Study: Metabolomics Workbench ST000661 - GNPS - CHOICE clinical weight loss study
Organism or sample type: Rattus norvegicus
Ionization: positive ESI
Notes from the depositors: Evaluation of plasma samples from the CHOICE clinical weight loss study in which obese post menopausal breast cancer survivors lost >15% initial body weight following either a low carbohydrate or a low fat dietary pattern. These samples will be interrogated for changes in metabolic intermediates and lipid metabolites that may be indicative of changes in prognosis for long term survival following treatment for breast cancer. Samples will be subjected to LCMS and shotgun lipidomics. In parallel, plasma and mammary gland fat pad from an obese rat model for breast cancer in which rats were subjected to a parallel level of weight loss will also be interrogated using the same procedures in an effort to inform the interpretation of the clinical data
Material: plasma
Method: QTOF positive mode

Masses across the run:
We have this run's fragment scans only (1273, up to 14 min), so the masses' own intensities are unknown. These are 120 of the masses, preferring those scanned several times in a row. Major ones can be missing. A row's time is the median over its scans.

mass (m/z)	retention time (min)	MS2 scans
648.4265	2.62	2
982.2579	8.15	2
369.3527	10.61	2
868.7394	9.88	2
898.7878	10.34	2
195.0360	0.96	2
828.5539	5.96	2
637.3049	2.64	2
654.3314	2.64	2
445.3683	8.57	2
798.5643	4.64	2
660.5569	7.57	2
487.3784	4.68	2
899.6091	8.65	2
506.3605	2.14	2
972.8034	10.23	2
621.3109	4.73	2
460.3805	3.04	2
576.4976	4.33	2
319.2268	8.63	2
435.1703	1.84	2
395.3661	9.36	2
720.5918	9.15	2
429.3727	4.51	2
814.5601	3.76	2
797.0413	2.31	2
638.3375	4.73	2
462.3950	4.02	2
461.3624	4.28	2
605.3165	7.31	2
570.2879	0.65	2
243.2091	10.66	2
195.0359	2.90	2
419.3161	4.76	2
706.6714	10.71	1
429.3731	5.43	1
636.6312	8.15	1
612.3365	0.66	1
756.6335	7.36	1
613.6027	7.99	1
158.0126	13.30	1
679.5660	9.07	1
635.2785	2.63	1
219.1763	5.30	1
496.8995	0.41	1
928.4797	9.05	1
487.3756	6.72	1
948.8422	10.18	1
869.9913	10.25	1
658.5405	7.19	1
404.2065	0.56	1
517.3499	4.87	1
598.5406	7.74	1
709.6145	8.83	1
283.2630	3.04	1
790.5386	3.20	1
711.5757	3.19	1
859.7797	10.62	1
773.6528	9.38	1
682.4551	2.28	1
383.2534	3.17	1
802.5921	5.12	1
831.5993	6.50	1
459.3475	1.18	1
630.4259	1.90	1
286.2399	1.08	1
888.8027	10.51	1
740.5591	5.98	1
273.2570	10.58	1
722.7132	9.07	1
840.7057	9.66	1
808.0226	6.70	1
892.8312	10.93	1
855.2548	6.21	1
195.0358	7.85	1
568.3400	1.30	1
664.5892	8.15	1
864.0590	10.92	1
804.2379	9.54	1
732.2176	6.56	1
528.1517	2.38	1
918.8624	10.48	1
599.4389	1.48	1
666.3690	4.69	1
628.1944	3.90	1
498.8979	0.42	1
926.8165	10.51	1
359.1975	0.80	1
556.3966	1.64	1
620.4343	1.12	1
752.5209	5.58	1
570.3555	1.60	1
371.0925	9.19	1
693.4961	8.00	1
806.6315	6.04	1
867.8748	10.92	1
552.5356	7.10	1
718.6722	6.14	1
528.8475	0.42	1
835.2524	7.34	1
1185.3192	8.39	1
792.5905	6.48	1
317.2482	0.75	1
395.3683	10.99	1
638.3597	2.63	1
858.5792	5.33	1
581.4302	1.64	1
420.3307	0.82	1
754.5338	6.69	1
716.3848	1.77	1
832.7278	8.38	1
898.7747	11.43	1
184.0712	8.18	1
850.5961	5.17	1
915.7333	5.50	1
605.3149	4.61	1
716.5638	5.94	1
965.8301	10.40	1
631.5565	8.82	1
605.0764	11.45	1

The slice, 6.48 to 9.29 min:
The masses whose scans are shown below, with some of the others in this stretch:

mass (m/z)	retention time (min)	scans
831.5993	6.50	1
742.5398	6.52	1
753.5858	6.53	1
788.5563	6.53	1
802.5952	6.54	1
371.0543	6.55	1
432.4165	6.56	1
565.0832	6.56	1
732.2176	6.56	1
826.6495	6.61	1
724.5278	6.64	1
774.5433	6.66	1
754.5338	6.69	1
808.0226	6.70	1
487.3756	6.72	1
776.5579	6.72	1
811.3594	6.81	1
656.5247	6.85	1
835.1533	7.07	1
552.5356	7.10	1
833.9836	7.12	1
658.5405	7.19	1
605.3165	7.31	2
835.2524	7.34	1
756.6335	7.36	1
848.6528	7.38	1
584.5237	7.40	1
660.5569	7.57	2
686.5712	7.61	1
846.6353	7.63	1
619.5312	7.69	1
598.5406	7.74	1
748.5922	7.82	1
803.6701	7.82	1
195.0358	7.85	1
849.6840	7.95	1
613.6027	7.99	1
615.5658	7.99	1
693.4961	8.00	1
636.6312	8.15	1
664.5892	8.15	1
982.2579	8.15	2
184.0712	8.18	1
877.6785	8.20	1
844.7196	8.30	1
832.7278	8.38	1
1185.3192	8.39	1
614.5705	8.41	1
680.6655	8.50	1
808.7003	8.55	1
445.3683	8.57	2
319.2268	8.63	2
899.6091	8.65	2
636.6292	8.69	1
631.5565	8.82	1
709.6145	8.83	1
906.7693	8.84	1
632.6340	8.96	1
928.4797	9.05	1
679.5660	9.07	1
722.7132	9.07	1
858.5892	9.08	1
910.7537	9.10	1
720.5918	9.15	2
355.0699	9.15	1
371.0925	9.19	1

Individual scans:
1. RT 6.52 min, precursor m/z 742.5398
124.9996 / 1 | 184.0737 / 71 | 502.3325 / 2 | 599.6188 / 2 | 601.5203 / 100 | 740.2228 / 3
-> Fragments: 601.5203 C39H69O4+, 184.0737 C5H15NO4P+. Composition C41H77NO8P+; not identified further. (p = 0.98) Class: Glycerophospholipids.

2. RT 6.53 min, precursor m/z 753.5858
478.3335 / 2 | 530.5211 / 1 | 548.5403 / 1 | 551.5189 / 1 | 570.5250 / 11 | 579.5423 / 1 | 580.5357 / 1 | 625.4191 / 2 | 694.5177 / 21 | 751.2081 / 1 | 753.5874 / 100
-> C41H83N2NaO6P+; most likely C41H83N2O6P as [M+Na]+. No structure assigned. (p = 0.85) Class: Sphingolipids.

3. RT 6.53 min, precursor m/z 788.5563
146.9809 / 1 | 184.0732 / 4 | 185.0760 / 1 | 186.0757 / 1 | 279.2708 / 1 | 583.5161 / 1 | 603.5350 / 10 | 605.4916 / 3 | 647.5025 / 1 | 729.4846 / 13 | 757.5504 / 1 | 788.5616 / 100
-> Probably PC O-36:5, C44H80NO7P, as [M+Na]+. This scan alone may not settle the call. (p = 0.83)

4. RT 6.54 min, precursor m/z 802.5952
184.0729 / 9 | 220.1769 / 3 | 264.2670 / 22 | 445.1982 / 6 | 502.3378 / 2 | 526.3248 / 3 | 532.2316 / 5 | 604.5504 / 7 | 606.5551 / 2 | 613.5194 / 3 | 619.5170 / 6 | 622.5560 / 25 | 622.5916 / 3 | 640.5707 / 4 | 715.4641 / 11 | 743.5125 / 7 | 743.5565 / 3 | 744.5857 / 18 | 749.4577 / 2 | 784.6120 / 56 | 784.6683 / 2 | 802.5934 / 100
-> Fragment formulas: 604.5504 C35H74NO6+, 184.0729 C5H15NO4P+. Best ion formula, uncertain: C44H85NO9P+.

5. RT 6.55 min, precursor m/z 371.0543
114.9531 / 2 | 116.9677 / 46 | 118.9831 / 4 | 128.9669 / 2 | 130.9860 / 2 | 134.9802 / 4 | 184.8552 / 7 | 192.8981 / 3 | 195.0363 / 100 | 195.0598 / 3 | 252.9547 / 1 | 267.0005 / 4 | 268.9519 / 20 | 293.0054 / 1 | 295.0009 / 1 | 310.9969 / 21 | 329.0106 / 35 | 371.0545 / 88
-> Likely metal adduct ion. (p = 0.78)

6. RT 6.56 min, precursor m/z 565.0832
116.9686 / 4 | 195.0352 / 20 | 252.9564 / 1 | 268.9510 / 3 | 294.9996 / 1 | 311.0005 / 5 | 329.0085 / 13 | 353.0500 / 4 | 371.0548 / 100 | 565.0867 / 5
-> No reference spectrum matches. Formula candidates: C16H27N2O16P2+, score 0.27.

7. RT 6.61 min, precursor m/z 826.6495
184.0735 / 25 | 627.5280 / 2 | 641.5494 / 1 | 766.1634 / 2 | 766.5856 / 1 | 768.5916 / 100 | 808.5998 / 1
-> Best ion formula, uncertain: C47H90N2O7P+. The selected precursor is its M+1 isotope peak. (p = 0.62)

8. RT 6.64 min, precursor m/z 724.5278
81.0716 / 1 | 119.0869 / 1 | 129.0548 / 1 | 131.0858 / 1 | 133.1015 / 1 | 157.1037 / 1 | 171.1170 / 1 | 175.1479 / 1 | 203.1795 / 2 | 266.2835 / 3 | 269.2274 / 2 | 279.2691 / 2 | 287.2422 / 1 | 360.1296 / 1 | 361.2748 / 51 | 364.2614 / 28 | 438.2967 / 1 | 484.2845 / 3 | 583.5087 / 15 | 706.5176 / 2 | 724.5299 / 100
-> Fragment formulas: 583.5087 C39H67O3+, 484.2845 C25H43NO6P+, 364.2614 C18H39NO4P+, 361.2748 C23H37O3+, 266.2835 C18H36N+, 203.1795 C15H23+. A weak lead: PE O-36:5, C41H74NO7P, [M+H]+. (p = 0.59)

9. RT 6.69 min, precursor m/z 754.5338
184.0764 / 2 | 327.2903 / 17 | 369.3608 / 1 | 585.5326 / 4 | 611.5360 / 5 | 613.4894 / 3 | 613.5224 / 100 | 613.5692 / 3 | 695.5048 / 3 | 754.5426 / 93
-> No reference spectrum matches. Formula candidates: C40H78NNaO8P+, score 0.28.

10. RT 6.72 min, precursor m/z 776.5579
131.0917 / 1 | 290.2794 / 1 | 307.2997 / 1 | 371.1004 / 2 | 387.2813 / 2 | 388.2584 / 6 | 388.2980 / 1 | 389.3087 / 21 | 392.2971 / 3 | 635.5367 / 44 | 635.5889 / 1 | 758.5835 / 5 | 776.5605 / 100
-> Best ion formula, uncertain: C45H79NO7P+.

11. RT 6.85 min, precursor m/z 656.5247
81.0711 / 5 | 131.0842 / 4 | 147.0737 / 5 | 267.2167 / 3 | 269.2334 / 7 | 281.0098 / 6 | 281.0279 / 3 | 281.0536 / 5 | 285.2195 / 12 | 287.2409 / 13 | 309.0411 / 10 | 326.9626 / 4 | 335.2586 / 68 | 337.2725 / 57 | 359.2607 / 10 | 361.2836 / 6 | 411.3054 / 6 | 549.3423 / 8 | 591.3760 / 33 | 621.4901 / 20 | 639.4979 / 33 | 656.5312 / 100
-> Assigned ions: 639.4979 C41H67O5+, 621.4901 C41H65O4+, 337.2725 C21H37O3+, 335.2586 C21H35O3+. Lipid: DG 38:7 (C41H66O5, [M+NH4]+). Sum composition; the individual chains are not resolved.

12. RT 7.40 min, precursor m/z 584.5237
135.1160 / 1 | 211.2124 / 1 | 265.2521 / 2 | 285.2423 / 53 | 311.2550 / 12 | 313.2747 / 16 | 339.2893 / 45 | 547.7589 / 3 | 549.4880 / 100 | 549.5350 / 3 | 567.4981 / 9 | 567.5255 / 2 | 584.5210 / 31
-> Assigned ions: 549.4880 C35H65O4+, 285.2423 C17H33O3+. Fragments are those of a diacylglycerol. Mass fits DG 14:0_18:1, C35H66O5, as [M+NH4]+.

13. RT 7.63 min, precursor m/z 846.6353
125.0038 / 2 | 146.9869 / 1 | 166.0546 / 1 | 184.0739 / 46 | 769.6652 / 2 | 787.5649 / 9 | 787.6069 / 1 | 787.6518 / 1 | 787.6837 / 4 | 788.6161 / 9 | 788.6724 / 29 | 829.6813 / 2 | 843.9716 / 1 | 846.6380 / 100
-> Best ion formula, uncertain: C48H90NNaO7P+. This ion alone may not settle the call. (p = 0.65)

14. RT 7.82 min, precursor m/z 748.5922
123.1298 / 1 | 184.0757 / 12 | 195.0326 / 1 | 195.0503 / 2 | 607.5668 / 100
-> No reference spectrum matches. Formula candidates: C41H82NO10+, score 0.62. If right, neutral C41H81NO10, [M+H]+. Under C41H82NO10+: fragment formulas: 607.5668 C39H75O4+, 184.0757 C12H10NO+.

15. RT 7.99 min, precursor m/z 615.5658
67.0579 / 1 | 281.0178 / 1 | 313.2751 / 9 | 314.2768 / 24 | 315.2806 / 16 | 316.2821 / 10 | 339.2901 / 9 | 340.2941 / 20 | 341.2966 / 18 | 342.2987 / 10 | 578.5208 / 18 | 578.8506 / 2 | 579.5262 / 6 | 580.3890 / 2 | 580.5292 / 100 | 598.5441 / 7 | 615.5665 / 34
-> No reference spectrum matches. Formula candidates: C36H75N2O5+, score 0.20. Mass differences fit H2O + NH3 to 580.5292.

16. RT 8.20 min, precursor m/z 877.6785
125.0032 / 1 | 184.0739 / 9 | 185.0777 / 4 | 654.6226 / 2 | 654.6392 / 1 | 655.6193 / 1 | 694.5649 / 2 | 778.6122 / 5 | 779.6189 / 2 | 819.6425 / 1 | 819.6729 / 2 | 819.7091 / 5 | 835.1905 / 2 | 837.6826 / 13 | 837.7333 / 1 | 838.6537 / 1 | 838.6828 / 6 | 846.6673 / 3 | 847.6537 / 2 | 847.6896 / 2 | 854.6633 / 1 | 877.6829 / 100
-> Fragment formulas: 819.6729 C49H92N2O5P+, 819.6425 C48H88N2O6P+, 778.6122 C46H85NO6P+, 184.0739 C5H15NO4P+. A weak lead: SM 46:6;O3, C51H93N2O7P, [M+H]+. (p = 0.69)

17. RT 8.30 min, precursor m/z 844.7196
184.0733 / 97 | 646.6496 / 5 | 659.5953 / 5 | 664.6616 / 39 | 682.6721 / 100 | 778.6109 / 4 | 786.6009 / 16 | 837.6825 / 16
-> Assigned product ions: 682.6721 C43H88NO4+, 664.6616 C43H86NO3+, 184.0733 C5H15NO4P+. Level 3: PC O-41:1 | C49H98NO7P | [M+H]+. Sum composition; the individual chains are not resolved.

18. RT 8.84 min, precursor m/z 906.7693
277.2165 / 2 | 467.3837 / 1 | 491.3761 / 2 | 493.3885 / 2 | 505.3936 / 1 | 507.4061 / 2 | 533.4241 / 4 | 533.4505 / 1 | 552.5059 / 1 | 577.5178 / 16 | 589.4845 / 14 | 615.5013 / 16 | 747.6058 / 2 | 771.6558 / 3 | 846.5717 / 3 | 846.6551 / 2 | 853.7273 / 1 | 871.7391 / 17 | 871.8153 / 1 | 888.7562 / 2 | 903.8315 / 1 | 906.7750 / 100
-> Best ion formula, uncertain: C55H102NO8+. The selected precursor is its M+2 isotope peak. (p = 0.76)

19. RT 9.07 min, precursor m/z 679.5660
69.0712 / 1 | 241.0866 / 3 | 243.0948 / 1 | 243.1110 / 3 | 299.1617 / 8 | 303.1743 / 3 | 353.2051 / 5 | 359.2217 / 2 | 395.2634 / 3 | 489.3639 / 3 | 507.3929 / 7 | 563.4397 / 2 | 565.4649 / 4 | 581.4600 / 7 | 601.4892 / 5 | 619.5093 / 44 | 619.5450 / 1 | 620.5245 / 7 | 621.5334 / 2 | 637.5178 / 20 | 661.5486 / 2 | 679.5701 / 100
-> Likely inorganic or metal-containing ion. (p = 0.80)

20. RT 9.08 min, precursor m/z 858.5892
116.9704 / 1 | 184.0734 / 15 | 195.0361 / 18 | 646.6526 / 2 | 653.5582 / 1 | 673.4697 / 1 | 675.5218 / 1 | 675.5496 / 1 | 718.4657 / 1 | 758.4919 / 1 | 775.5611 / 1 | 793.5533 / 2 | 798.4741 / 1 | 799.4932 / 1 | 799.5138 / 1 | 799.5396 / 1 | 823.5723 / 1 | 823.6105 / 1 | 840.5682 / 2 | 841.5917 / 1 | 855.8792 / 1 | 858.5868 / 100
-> Best ion formula, uncertain: C46H85NO11P+. This scan alone may not settle the call. (p = 0.83)

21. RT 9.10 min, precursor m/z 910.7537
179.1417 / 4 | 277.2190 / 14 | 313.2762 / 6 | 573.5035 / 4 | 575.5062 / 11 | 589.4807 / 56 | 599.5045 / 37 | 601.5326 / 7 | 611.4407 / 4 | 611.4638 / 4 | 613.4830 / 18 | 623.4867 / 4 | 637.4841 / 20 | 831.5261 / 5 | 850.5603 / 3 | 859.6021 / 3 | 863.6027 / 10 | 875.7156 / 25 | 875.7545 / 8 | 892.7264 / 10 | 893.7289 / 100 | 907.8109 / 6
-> Peaks explained: 893.7289 C54H101O7S+, 589.4807 C37H65O5+. Best ion formula, uncertain: C54H104NO7S+. (p = 0.52).
Candidates for C54H103NO7S [M+H]+, with the chance of each: CCCCCCCCCCCCCCCC(=O)NC(CSCC(COC(=O)CCCCCCCCCCCCCCC)OC(=O)CCCCCCCCCCCCCCC)C(=O)O, p=15% | not listed, p=85%

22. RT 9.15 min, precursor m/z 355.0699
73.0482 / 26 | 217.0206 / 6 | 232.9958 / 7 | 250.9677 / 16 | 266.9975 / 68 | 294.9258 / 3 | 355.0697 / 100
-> Likely siloxane background ion. (p = 0.95)

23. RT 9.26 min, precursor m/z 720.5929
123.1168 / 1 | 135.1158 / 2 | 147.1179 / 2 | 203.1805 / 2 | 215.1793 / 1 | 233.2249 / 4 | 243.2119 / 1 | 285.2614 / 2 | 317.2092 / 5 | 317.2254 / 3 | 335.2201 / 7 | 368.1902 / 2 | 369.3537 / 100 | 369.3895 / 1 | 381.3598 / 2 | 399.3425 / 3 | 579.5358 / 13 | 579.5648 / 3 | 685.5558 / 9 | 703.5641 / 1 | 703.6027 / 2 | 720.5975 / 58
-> Assigned product ions: 685.5558 C47H73O3+, 579.5358 C37H71O4+, 369.3537 C27H45+. Tentatively CCCCCC(O)C=CC1C(=O)C=CC1CC=CCCCC(=O)OC1CCC2(C)C(=CCC3C2CCC2(C)C(C(C)CCCC(C)C)CCC32)C1 (C47H74O4, [M+NH4]+). (p = 0.70). Class: Steroids and steroid derivatives.
Candidates for C47H74O4 [M+NH4]+, with the chance of each: CCCCCC(O)C=CC1C(=O)C=CC1CC=CCCCC(=O)OC1CCC2(C)C(=CCC3C2CCC2(C)C(C(C)CCCC(C)C)CCC32)C1, p=70% | not listed, p=30%

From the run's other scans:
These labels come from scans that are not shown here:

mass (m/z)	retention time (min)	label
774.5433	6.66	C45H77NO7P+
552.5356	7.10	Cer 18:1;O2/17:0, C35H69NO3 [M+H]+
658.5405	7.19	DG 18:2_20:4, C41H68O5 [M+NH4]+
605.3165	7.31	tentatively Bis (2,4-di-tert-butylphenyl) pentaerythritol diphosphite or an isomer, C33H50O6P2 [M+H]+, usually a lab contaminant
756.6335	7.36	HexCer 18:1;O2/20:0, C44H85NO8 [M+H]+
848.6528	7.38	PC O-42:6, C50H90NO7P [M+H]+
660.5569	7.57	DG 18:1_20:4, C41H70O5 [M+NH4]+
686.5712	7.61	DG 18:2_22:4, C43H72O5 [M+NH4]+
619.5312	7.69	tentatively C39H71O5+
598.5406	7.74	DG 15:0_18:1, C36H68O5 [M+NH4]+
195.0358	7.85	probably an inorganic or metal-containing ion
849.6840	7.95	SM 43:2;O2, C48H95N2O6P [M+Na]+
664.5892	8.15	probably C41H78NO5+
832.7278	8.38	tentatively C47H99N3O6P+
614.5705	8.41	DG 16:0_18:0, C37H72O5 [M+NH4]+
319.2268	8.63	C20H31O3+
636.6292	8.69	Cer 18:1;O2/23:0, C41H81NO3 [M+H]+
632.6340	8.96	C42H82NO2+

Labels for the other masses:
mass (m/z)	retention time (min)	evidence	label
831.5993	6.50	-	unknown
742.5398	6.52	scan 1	C41H77NO8P+
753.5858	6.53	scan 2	probably C41H83N2O6P [M+Na]+
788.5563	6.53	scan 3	likely PC O-36:5, C44H80NO7P [M+Na]+
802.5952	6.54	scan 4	tentatively C44H85NO9P+
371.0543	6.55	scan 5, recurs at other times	probably a metal adduct ion (perhaps background, or a peak's tail)
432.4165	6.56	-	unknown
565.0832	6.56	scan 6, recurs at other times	unknown (perhaps background, or a peak's tail)
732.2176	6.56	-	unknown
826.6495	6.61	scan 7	perhaps an isotope peak of C47H90N2O7P+
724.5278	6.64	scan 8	tentatively PE O-36:5, C41H74NO7P [M+H]+
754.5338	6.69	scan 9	unknown
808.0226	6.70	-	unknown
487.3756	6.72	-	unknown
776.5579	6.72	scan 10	tentatively C45H79NO7P+
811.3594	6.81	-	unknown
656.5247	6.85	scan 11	DG 38:7, C41H66O5 [M+NH4]+
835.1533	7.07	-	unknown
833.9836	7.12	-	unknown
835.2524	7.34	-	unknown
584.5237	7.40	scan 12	DG 14:0_18:1, C35H66O5 [M+NH4]+
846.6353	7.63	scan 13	tentatively C48H90NNaO7P+
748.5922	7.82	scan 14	unknown
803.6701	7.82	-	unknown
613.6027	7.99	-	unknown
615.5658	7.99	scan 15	unknown
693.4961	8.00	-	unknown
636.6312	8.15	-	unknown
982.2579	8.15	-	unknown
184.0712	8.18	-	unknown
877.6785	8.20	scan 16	tentatively SM 46:6;O3, C51H93N2O7P [M+H]+
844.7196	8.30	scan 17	PC O-41:1, C49H98NO7P [M+H]+
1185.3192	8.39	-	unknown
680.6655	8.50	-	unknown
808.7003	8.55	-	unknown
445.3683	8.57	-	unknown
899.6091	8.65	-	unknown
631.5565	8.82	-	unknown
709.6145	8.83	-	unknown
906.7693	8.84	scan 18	perhaps an isotope peak of C55H102NO8+
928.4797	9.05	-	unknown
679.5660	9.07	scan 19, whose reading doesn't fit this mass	unknown
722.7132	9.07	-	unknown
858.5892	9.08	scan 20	tentatively C46H85NO11P+
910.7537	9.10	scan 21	tentatively C54H104NO7S+
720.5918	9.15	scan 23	tentatively CCCCCC(O)C=CC1C(=O)C=CC1CC=CCCCC(=O)OC1CCC2(C)C(=CCC3C2CCC2(C)C(C(C)CCCC(C)C)CCC32)C1, C47H74O4 [M+NH4]+
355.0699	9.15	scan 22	probably a siloxane background ion
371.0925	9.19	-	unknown